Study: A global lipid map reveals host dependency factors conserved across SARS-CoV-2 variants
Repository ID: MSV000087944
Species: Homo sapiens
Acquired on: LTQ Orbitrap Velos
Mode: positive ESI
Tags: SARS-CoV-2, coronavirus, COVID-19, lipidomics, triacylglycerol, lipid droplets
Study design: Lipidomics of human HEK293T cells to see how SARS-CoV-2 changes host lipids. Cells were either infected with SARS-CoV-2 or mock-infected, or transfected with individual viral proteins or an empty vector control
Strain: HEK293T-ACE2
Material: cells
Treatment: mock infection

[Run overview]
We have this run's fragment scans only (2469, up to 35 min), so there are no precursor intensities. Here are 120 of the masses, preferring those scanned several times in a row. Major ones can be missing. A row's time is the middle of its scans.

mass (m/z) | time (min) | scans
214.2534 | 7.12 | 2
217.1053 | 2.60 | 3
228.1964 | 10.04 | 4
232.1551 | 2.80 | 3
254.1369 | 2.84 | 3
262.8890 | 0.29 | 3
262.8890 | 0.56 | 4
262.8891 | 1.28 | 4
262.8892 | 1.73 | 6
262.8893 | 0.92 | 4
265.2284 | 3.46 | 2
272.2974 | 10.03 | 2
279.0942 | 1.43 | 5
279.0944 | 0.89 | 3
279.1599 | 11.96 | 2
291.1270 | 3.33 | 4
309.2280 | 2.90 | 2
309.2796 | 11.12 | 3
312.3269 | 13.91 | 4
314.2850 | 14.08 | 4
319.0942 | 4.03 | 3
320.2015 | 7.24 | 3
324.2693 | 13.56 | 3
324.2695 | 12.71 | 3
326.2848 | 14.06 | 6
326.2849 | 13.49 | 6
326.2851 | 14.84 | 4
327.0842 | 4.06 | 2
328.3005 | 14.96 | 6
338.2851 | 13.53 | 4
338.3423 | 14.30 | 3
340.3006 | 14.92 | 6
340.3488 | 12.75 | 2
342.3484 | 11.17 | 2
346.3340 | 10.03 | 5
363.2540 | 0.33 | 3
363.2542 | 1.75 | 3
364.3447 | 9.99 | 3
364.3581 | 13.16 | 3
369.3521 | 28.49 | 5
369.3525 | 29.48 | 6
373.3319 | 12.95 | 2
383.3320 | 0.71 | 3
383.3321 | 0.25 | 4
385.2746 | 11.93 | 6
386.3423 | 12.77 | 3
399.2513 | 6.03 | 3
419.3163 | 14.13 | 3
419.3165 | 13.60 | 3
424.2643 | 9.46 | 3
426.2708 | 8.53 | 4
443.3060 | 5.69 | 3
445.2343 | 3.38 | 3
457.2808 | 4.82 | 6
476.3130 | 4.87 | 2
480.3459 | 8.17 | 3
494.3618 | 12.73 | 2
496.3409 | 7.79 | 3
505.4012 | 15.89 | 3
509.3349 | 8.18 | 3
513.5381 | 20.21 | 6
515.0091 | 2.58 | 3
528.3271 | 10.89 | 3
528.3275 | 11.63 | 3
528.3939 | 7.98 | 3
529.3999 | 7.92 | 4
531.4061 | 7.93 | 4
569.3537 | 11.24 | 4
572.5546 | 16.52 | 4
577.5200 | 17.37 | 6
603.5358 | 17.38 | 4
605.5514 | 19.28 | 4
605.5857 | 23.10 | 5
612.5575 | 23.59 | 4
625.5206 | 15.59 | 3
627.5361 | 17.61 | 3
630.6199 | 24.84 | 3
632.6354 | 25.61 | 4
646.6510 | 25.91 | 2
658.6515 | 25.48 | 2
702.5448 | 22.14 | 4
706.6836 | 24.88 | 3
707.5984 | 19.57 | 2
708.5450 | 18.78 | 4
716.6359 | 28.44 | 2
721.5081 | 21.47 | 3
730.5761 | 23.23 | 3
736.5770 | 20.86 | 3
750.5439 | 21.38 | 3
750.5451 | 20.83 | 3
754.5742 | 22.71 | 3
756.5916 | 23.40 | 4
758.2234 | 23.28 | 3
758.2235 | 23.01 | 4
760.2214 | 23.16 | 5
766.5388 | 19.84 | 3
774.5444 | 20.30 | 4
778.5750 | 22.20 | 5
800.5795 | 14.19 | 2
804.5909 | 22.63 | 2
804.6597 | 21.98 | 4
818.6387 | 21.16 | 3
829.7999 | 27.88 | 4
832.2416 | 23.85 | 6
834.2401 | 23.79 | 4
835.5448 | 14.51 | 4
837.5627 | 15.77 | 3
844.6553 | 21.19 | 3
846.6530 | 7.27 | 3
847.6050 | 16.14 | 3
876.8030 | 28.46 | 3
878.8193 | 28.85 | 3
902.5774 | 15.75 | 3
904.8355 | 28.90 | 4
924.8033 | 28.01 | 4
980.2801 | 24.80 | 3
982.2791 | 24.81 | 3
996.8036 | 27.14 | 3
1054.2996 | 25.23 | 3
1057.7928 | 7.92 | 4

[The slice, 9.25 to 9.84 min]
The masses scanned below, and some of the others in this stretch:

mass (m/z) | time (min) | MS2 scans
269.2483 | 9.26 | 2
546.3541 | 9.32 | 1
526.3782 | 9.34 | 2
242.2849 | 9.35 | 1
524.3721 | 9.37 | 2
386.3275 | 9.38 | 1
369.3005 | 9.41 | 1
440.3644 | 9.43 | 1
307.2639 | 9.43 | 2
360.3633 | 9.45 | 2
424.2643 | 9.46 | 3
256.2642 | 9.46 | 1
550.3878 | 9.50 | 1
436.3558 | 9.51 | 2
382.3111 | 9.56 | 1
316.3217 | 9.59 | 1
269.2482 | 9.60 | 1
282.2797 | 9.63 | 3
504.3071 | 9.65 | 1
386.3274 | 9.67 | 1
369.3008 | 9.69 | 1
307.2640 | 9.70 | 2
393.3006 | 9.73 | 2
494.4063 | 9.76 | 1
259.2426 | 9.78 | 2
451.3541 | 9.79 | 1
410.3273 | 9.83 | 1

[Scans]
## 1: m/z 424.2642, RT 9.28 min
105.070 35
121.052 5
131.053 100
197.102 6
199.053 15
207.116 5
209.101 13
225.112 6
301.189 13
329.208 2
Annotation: Ion formula C30H34NO+; adduct and structure open. This scan alone may not settle the call. Much of the strong signal is not assigned to this ion.

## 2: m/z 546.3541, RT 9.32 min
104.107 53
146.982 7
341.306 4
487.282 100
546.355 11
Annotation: Likely the lipid LPC 18:0 (C26H54NO7P, [M+Na]+).
Peak assignments:
104.107 C5H14NO+
146.982 C2H5NaO4P+
341.306 C21H41O3+
487.282 C23H45NaO7P+ (loss of C3H9N)
546.355 C26H54NNaO7P+ precursor

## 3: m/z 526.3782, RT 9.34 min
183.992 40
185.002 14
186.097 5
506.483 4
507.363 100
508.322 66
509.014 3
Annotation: Tentative composition C26H55NO7P+. The selected precursor is its M+2 isotope peak.

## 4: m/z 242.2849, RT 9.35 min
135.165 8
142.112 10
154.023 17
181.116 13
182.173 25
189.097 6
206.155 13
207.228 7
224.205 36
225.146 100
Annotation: Ion formula C16H36N+; adduct and structure open. Much of the strong signal is not assigned to this ion.

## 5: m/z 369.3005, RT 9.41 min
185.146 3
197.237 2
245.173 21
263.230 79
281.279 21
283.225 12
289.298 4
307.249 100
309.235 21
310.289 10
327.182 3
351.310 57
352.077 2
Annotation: Ion formula C22H41O4+; adduct and structure open. This scan alone may not settle the call. Much of the strong signal is not assigned to this ion.

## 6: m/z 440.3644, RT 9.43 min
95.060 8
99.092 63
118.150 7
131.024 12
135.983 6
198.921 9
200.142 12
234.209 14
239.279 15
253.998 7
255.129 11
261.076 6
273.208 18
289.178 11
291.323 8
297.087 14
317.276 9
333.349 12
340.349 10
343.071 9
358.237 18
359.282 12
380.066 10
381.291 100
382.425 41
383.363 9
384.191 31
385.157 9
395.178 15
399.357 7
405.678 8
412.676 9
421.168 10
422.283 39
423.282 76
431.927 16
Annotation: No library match. No confident formula. Neutral losses: C3H9N to 381.291. Low-mass fragments fit 99.092 C5H11N2+.

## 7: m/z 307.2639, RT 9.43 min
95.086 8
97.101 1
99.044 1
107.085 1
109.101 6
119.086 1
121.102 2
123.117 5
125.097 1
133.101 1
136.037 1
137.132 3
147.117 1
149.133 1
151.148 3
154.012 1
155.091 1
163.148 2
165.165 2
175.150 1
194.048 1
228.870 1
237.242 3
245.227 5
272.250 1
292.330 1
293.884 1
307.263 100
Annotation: Ion formula C20H35O2+; adduct and structure open.
Peak assignments:
95.086 C7H11+
97.101 C7H13+
99.044 C5H7O2+
107.085 C8H11+
109.101 C8H13+
119.086 C9H11+
121.102 C9H13+
123.117 C9H15+
125.097 C8H13O+
133.101 C10H13+
137.132 C10H17+
147.117 C11H15+
149.133 C11H17+
151.148 C11H19+
163.148 C12H19+
165.165 C12H21+
175.150 C13H19+
245.227 C18H29+ (loss of C2H6O2)
272.250 C20H32+•
307.263 C20H35O2+ precursor

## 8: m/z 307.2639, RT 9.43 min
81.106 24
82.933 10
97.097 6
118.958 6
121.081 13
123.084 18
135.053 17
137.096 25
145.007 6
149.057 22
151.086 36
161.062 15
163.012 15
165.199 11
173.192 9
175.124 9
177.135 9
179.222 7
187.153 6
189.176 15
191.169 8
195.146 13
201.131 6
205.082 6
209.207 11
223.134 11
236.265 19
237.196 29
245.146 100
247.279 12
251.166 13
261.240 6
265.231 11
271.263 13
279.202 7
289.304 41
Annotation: Tentative composition C20H35O2+. Much of the strong signal is not assigned to this ion.

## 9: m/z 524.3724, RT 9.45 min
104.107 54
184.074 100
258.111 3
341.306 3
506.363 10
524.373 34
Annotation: Appears at about the same time as scan 2, and together they fit one molecule, C26H54NO7P, as [M+Na]+ there and [M+H]+ here. Level 3: LPC 18:0 | C26H54NO7P | [M+H]+. The spectrum gives chain length, not branching or attachment site.
Peak assignments:
104.107 C5H14NO+
184.074 C5H15NO4P+
506.363 C26H53NO6P+ (loss of H2O)
524.373 C26H55NO7P+ precursor

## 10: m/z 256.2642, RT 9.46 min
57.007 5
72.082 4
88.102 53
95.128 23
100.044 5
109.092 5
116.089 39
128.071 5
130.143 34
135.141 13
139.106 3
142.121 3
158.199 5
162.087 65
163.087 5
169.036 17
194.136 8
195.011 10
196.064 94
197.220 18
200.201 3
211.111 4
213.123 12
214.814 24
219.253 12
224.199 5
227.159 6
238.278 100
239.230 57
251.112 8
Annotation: Tentative composition C16H34NO+. This scan alone may not settle the call. Much of the strong signal is not assigned to this ion.

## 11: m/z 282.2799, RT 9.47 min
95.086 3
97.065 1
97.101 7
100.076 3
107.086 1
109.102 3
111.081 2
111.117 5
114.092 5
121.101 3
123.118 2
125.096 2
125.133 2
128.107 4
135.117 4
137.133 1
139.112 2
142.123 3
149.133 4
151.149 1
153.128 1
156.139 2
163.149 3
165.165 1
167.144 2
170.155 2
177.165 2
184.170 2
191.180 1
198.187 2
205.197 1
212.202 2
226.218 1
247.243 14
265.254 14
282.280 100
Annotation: Lipid FA 18:1 amide (C18H35NO, [M+H]+), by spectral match. The chain is known only by its carbons and double bonds. Compound class: fatty acid amide.
Peak assignments:
95.086 C7H11+
97.065 C6H9O+
97.101 C7H13+
100.076 C5H10NO+
107.086 C8H11+
109.102 C8H13+
111.081 C7H11O+
111.117 C8H15+
114.092 C6H12NO+
121.101 C9H13+
123.118 C9H15+
125.096 C8H13O+
125.133 C9H17+
128.107 C7H14NO+
135.117 C10H15+
137.133 C10H17+
139.112 C9H15O+
142.123 C8H16NO+
149.133 C11H17+
151.149 C11H19+
153.128 C10H17O+
156.139 C9H18NO+
165.165 C12H21+
167.144 C11H19O+
170.155 C10H20NO+
184.170 C11H22NO+ (loss of C7H14)
212.202 C13H26NO+ (loss of C5H10)
226.218 C14H28NO+ (loss of C4H8)
247.243 C18H31+ (loss of H2O + NH3)
265.254 C18H33O+ (loss of NH3)
282.280 C18H36NO+ precursor

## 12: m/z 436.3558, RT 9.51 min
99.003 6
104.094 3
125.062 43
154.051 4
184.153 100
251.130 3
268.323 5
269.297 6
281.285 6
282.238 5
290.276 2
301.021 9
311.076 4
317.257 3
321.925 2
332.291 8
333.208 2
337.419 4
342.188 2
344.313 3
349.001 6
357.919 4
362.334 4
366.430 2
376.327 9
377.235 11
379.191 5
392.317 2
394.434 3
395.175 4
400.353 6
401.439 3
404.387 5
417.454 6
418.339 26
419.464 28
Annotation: Ion formula C23H51NO4P+; adduct and structure open. This scan alone may not settle the call. Much of the strong signal is not assigned to this ion.

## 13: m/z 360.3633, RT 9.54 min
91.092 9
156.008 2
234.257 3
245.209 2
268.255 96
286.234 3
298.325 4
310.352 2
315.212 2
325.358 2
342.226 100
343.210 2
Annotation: Tentative composition C25H46N+. This scan alone may not settle the call. Much of the strong signal is not assigned to this ion.

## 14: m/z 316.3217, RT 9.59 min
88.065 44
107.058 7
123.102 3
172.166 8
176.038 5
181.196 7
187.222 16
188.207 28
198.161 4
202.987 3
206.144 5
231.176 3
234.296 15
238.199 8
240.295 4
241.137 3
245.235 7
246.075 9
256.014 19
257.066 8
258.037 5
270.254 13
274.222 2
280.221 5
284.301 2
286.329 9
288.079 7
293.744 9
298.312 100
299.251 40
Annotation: Ion C19H42NO2+, likely [M+H]+ of C19H41NO2; structure open. Much of the strong signal is not assigned to this ion.

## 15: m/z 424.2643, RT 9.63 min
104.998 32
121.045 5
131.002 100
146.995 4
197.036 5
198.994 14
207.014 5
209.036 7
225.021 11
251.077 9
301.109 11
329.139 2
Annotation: Ion formula C30H34NO+; adduct and structure open. This scan alone may not settle the call. Much of the strong signal is not assigned to this ion.

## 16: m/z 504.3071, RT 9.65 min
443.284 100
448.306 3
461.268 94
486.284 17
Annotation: Tentative composition C23H48NNaO7P+. This scan alone may not settle the call.

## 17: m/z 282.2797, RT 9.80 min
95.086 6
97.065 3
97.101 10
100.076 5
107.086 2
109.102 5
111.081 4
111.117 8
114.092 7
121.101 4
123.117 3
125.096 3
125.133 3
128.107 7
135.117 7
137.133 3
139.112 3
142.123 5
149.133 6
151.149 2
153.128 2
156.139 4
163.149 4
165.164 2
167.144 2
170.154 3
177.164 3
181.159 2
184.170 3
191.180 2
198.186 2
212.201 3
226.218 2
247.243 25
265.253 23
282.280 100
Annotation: A weak lead: FA 18:1 amide, C18H35NO, [M+H]+.
Peak assignments:
95.086 C7H11+
97.065 C6H9O+
97.101 C7H13+
100.076 C5H10NO+
107.086 C8H11+
109.102 C8H13+
111.081 C7H11O+
111.117 C8H15+
114.092 C6H12NO+
121.101 C9H13+
123.117 C9H15+
125.096 C8H13O+
125.133 C9H17+
128.107 C7H14NO+
135.117 C10H15+
137.133 C10H17+
139.112 C9H15O+
142.123 C8H16NO+
149.133 C11H17+
151.149 C11H19+
153.128 C10H17O+
156.139 C9H18NO+
165.164 C12H21+
167.144 C11H19O+
170.154 C10H20NO+
181.159 C12H21O+
184.170 C11H22NO+ (loss of C7H14)
198.186 C12H24NO+ (loss of C6H12)
212.201 C13H26NO+ (loss of C5H10)
226.218 C14H28NO+ (loss of C4H8)
247.243 C18H31+ (loss of H2O + NH3)
265.253 C18H33O+ (loss of NH3)
282.280 C18H36NO+ precursor

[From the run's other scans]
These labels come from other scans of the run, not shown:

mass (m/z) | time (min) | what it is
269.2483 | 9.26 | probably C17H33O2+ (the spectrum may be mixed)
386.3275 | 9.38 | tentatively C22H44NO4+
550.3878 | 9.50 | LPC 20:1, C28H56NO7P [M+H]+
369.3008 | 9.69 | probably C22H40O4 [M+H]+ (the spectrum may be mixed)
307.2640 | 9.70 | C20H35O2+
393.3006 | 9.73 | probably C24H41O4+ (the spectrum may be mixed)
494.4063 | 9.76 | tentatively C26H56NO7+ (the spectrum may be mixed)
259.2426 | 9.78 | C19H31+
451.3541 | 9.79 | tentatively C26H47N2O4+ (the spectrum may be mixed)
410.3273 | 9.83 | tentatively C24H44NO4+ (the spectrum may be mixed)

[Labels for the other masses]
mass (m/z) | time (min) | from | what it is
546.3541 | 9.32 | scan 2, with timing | probably [M+Na]+ of the molecule that gives 524.3721 (LPC 18:0)
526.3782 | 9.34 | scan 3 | perhaps an isotope peak of C26H55NO7P+
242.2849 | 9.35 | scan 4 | probably C16H36N+ (the spectrum may be mixed)
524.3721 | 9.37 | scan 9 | LPC 18:0, C26H54NO7P [M+H]+
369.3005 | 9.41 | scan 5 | probably C22H41O4+ (the spectrum may be mixed)
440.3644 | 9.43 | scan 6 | unlabelled
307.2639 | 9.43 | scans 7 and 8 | C20H35O2+
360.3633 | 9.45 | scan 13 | tentatively C25H46N+ (the spectrum may be mixed)
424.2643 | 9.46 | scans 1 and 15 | probably C30H34NO+ (the spectrum may be mixed)
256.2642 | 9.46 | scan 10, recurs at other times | tentatively C16H34NO+ (the spectrum may be mixed) (perhaps background, or a peak's tail)
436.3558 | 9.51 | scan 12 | probably C23H51NO4P+ (the spectrum may be mixed)
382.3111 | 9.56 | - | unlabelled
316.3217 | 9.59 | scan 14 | probably C19H41NO2 [M+H]+ (the spectrum may be mixed)
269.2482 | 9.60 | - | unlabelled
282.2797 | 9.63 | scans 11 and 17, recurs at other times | putatively FA 18:1 amide, C18H35NO [M+H]+, usually a lab contaminant (perhaps background, or a peak's tail)
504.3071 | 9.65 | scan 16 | tentatively C23H48NNaO7P+
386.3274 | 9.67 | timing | probably [M+NH4]+ of the molecule that gives 369.3008 (C22H40O4)

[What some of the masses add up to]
- At 9.37 min, 2 masses probably come from one molecule, LPC 18:0 (C26H54NO7P): 524.3721 [M+H]+ and 546.3541 [M+Na]+.
- At 9.69 min, 2 masses probably come from one molecule, C22H40O4: 369.3008 [M+H]+ and 386.3274 [M+NH4]+.